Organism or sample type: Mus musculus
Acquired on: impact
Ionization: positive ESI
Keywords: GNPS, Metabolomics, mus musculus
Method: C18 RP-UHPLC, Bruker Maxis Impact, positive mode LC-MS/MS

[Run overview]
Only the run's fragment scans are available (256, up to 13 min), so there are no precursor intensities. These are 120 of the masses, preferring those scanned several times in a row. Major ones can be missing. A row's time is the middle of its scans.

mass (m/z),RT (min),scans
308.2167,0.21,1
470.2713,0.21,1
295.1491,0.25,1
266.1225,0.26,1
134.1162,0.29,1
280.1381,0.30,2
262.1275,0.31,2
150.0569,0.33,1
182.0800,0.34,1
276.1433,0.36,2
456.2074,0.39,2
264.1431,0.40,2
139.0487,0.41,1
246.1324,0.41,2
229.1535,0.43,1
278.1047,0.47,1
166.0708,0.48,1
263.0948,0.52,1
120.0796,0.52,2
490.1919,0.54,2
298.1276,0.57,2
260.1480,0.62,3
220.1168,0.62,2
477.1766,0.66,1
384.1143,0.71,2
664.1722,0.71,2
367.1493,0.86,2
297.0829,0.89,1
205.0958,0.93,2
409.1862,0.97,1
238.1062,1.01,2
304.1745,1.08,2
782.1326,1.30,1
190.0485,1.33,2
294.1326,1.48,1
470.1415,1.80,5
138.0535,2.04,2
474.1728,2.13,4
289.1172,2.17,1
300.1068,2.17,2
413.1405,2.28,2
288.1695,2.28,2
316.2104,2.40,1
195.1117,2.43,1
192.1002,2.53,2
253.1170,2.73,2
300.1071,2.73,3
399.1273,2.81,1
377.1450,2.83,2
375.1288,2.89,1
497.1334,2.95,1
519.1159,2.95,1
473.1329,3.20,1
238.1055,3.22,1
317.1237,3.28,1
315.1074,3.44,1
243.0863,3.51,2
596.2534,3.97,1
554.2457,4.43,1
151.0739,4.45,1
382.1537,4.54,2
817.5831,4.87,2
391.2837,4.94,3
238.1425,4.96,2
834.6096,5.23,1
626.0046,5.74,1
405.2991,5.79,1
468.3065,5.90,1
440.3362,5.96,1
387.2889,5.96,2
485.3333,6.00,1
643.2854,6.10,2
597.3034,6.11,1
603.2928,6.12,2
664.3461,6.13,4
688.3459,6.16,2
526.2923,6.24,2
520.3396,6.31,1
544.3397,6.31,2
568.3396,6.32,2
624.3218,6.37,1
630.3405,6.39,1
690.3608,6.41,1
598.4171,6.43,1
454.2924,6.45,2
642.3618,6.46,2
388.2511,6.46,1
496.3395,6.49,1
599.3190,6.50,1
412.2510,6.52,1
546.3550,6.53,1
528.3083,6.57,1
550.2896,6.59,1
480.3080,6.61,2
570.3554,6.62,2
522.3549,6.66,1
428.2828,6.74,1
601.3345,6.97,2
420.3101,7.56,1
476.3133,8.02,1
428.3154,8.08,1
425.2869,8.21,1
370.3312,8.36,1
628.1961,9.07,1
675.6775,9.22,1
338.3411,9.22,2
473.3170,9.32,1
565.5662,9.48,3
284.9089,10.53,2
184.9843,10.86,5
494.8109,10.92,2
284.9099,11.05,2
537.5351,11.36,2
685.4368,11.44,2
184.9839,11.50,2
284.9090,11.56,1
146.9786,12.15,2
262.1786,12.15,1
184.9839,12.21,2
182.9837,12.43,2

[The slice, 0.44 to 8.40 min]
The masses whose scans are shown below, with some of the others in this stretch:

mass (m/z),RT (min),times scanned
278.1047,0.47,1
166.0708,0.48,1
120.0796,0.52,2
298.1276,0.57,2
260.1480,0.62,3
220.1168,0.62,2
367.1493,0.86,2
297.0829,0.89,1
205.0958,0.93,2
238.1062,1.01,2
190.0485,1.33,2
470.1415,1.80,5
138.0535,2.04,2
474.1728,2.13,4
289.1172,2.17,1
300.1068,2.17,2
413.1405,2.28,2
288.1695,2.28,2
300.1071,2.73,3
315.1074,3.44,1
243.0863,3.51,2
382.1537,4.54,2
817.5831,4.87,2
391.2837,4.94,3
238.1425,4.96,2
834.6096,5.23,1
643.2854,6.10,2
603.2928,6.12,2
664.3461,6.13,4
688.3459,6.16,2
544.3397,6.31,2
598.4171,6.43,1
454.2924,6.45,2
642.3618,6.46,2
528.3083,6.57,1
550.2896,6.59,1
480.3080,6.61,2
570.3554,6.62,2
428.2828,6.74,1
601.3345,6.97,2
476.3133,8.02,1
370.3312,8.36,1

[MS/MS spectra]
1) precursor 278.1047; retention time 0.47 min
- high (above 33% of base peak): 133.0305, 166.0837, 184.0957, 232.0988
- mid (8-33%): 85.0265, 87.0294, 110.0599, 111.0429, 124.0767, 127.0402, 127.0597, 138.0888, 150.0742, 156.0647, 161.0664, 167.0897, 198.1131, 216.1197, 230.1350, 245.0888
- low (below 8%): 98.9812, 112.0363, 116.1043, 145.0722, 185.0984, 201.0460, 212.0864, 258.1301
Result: Precursor loses CH2O2 to 232.0988. Low-mass fragments fit 156.0647 C7H10NO3+. Formula: undetermined. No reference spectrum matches.

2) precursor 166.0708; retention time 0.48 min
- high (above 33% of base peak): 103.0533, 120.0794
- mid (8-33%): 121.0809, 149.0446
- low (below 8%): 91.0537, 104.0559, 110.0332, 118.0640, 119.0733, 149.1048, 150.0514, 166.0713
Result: Tentative composition C5H12NO5+. Another ion of the same compound would help confirm this.

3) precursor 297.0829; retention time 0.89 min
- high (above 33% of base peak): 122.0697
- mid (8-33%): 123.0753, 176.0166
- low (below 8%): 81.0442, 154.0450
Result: Tentatively Cc1ncc(Cn2c(C)c(CCO)sc2=S)c(N)n1 (C12H16N4OS2, [M+H]+). Class: Diazines.
Candidates, with the chance of each: Cc1ncc(Cn2c(C)c(CCO)sc2=S)c(N)n1 as [M+H]+: 0.52 | Cc1ncc(C[n+]2csc(CCOS)c2C)c(N)n1 as [M]+: 0.18 | Cc1ncc(C[n+]2csc(CCO)c2C)c(NS)n1 as [M]+: 0.06 | none of these: 0.24
Peak formulas, by exact mass: 81.0442 C4H5N2+ | 122.0697 C6H8N3+ | 154.0450 C3H12N3S2+

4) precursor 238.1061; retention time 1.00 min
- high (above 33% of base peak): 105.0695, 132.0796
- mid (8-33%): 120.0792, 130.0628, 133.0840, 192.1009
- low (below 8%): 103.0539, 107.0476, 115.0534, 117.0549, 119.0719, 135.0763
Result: [M+H]+ of C12H15NO4; a weak lead is 2-[(2-methoxyacetyl)amino]-3-phenylpropanoic acid, COCC(=O)NC(Cc1ccccc1)C(=O)O or something close to it. Class: Carboxylic acids and derivatives.
Candidates for C12H15NO4 [M+H]+, with the chance of each: 2-[(2-methoxyacetyl)amino]-3-phenylpropanoic acid, COCC(=O)NC(Cc1ccccc1)C(=O)O: 0.34 | N-lactoyl-phenylalanine, CC(O)C(=O)NC(Cc1ccccc1)C(=O)O: 0.05 | none of these: 0.61
Peak formulas, by exact mass: 103.0539 C8H7+ | 105.0695 C8H9+ | 107.0476 C7H7O+ | 115.0534 C9H7+ | 120.0792 C8H10N+ | 132.0796 C9H10N+ | 192.1009 C11H14NO2+ (CH2O2 lost)

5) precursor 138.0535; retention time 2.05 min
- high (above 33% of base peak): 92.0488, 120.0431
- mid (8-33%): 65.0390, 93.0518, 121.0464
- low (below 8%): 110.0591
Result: Precursor loses H2O to 120.0431. Low-mass fragments fit 92.0488 C6H6N+. Formula: undetermined. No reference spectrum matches.

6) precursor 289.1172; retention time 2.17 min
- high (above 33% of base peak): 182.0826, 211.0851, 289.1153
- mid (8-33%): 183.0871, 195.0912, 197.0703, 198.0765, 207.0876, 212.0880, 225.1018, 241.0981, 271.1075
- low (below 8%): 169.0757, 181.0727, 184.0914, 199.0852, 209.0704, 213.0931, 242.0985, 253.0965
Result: Candidate ion formulas, none certain: C15H17N2O4+, score 0.82. The first would be C15H16N2O4 as [M+H]+. If C15H17N2O4+: assigned product ions: 211.0851 C13H11N2O+, 199.0852 C12H11N2O+, 197.0703 C12H9N2O+. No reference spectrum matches.

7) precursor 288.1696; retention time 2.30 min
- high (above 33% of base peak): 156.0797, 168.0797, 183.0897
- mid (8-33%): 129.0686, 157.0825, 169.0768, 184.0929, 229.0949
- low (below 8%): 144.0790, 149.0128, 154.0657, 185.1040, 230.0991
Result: Tentative composition C16H22N3O2+.
Peak formulas, by exact mass: 129.0686 C10H9+ | 144.0790 C10H10N+ | 156.0797 C11H10N+ | 168.0797 C12H10N+ | 183.0897 C12H11N2+ | 229.0949 C13H13N2O2+ (C3H9N lost)

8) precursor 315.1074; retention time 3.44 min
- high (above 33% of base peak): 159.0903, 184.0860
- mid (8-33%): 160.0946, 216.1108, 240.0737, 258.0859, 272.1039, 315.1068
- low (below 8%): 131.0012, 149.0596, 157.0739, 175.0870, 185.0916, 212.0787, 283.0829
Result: Tentative composition C15H15N4O4+.
Candidates for C15H14N4O4 [M+H]+, with the chance of each: COC(=O)Cn1c2nc(=O)[nH]c(=O)c-2nc2cc(C)c(C)cc21 (in silico): 0.11 | Cc1cc2nc3c(=O)n(CC(=O)O)c(=O)nc-3n(C)c2cc1C: 0.03 | none of these: 0.86
Peak formulas, by exact mass: 157.0739 C10H9N2+ | 159.0903 C10H11N2+ | 184.0860 C11H10N3+ | 216.1108 C12H14N3O+ (C3HNO3 lost) | 240.0737 C13H10N3O2+ (C2H5NO2 lost) | 258.0859 C13H12N3O3+ (C2H3NO lost) | 315.1068 precursor

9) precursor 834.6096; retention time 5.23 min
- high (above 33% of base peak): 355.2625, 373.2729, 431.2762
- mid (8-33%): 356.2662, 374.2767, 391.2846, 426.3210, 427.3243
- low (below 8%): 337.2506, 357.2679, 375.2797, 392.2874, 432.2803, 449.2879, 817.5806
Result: Composition C48H84NO10+; not identified further.

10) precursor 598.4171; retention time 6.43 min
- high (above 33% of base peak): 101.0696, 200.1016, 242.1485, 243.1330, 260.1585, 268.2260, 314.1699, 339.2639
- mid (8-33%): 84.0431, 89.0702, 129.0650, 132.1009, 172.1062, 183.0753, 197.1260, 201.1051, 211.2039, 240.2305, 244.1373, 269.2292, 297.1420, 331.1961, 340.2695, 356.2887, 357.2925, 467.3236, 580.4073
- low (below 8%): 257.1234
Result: Tentative composition C30H56N5O7+.
Peak formulas, by exact mass: 84.0431 C4H6NO+ | 89.0702 C3H9N2O+ | 101.0696 C4H9N2O+ | 129.0650 C5H9N2O2+ | 132.1009 C6H14NO2+ | 172.1062 C7H14N3O2+ | 183.0753 C8H11N2O3+ | 197.1260 C10H17N2O2+ | 200.1016 C8H14N3O3+ | 211.2039 C14H27O+ | 240.2305 C15H30NO+ | 242.1485 C11H20N3O3+ | 243.1330 C11H19N2O4+ | 260.1585 C11H22N3O4+ | 268.2260 C16H30NO2+ | 297.1420 C14H21N2O5+ | 356.2887 C19H38N3O3+ | 467.3236 C29H43N2O3+

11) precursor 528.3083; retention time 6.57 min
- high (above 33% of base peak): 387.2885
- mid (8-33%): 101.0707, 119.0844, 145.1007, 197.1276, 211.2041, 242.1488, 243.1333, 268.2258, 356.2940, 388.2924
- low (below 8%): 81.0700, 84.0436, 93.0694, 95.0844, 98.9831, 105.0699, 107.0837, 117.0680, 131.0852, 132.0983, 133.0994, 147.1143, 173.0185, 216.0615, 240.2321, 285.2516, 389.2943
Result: lysophosphatidylethanolamine; LPE 22:5; C27H46NO7P; [M+H]+.
Peak formulas, by exact mass: 81.0700 C6H9+ | 84.0436 C4H6NO+ | 93.0694 C7H9+ | 95.0844 C7H11+ | 98.9831 H4O4P+ | 105.0699 C8H9+ | 107.0837 C8H11+ | 119.0844 C9H11+ | 131.0852 C10H11+ | 133.0994 C10H13+ | 145.1007 C11H13+ | 173.0185 C3H10O6P+ | 197.1276 C8H22O3P+ | 211.2041 C14H27O+ | 216.0615 C5H15NO6P+ | 242.1488 C9H25NO4P+ | 243.1333 C9H24O5P+ | 268.2258 C16H30NO2+

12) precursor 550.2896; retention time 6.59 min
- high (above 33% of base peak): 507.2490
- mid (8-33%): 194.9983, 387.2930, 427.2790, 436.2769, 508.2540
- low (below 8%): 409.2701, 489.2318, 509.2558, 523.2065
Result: Comes out with scan 11, and the two masses fit one molecule, C27H46NO7P, as [M+H]+ there and [M+Na]+ here. So this ion is probably C27H46NNaO7P+.

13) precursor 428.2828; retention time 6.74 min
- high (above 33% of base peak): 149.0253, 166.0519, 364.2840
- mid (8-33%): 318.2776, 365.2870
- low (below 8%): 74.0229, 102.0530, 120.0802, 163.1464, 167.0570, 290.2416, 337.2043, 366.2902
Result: Likely formula C23H41NO4S ([M+H]+, ion C23H42NO4S+).

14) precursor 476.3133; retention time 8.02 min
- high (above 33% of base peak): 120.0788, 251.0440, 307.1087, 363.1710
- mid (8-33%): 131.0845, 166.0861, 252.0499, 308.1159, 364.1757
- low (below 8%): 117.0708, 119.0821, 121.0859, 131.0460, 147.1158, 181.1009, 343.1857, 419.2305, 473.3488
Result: Low-mass fragments fit 147.1158 C11H15+, 131.0845 C10H11+, 120.0788 C8H10N+. Possible markers: 120.0788 (phenylalanine immonium). Formula: undetermined. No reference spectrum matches.

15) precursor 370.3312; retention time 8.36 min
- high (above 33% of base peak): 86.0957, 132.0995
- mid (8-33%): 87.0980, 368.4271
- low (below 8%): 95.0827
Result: Tentative composition C22H44NO3+. This spectrum alone may not be enough to confirm it.
Peak formulas, by exact mass: 86.0957 C5H12N+

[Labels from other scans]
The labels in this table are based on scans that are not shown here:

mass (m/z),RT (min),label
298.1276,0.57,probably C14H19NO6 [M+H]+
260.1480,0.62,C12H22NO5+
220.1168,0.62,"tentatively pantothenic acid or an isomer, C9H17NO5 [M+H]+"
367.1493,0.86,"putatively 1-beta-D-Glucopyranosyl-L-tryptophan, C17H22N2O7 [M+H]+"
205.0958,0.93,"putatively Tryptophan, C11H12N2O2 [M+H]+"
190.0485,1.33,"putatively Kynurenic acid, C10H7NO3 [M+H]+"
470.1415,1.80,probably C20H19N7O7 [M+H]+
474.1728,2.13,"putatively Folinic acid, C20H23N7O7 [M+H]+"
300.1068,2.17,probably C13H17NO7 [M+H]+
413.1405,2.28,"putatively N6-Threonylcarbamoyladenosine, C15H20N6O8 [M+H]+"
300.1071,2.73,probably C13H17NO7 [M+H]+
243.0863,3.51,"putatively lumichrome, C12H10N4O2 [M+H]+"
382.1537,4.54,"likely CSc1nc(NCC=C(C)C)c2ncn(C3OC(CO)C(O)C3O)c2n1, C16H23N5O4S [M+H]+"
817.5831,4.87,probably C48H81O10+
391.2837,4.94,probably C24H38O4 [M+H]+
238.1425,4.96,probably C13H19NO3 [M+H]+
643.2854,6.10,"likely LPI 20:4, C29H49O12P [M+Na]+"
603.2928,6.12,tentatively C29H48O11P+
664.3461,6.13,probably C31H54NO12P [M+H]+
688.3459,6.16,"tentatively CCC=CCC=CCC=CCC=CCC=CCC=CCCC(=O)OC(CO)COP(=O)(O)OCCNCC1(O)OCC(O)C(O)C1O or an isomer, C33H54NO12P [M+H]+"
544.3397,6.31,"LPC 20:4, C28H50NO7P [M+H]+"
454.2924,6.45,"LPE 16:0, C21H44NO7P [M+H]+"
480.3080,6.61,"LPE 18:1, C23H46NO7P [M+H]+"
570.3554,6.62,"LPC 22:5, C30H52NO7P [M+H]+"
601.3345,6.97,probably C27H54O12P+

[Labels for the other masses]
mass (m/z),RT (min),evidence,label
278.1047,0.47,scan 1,no label
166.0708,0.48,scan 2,tentatively C5H12NO5+
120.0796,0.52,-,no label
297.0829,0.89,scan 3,"tentatively Cc1ncc(Cn2c(C)c(CCO)sc2=S)c(N)n1, C12H16N4OS2 [M+H]+"
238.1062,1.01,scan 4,"tentatively 2-[(2-methoxyacetyl)amino]-3-phenylpropanoic acid or an isomer, C12H15NO4 [M+H]+"
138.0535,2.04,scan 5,no label
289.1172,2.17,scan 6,no label
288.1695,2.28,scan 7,tentatively C16H22N3O2+
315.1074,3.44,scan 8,tentatively C15H15N4O4+
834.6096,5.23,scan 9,probably C48H84NO10+
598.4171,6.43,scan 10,tentatively C30H56N5O7+
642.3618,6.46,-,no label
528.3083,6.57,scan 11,"LPE 22:5, C27H46NO7P [M+H]+"
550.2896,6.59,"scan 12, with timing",probably [M+Na]+ of the molecule that gives 528.3083 (LPE 22:5)
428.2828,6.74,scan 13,probably C23H41NO4S [M+H]+
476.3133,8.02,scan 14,no label
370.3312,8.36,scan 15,tentatively C22H44NO3+

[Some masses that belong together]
- At 6.57 min, 2 masses probably come from one molecule, LPE 22:5 (C27H46NO7P): 528.3083 [M+H]+ and 550.2896 [M+Na]+.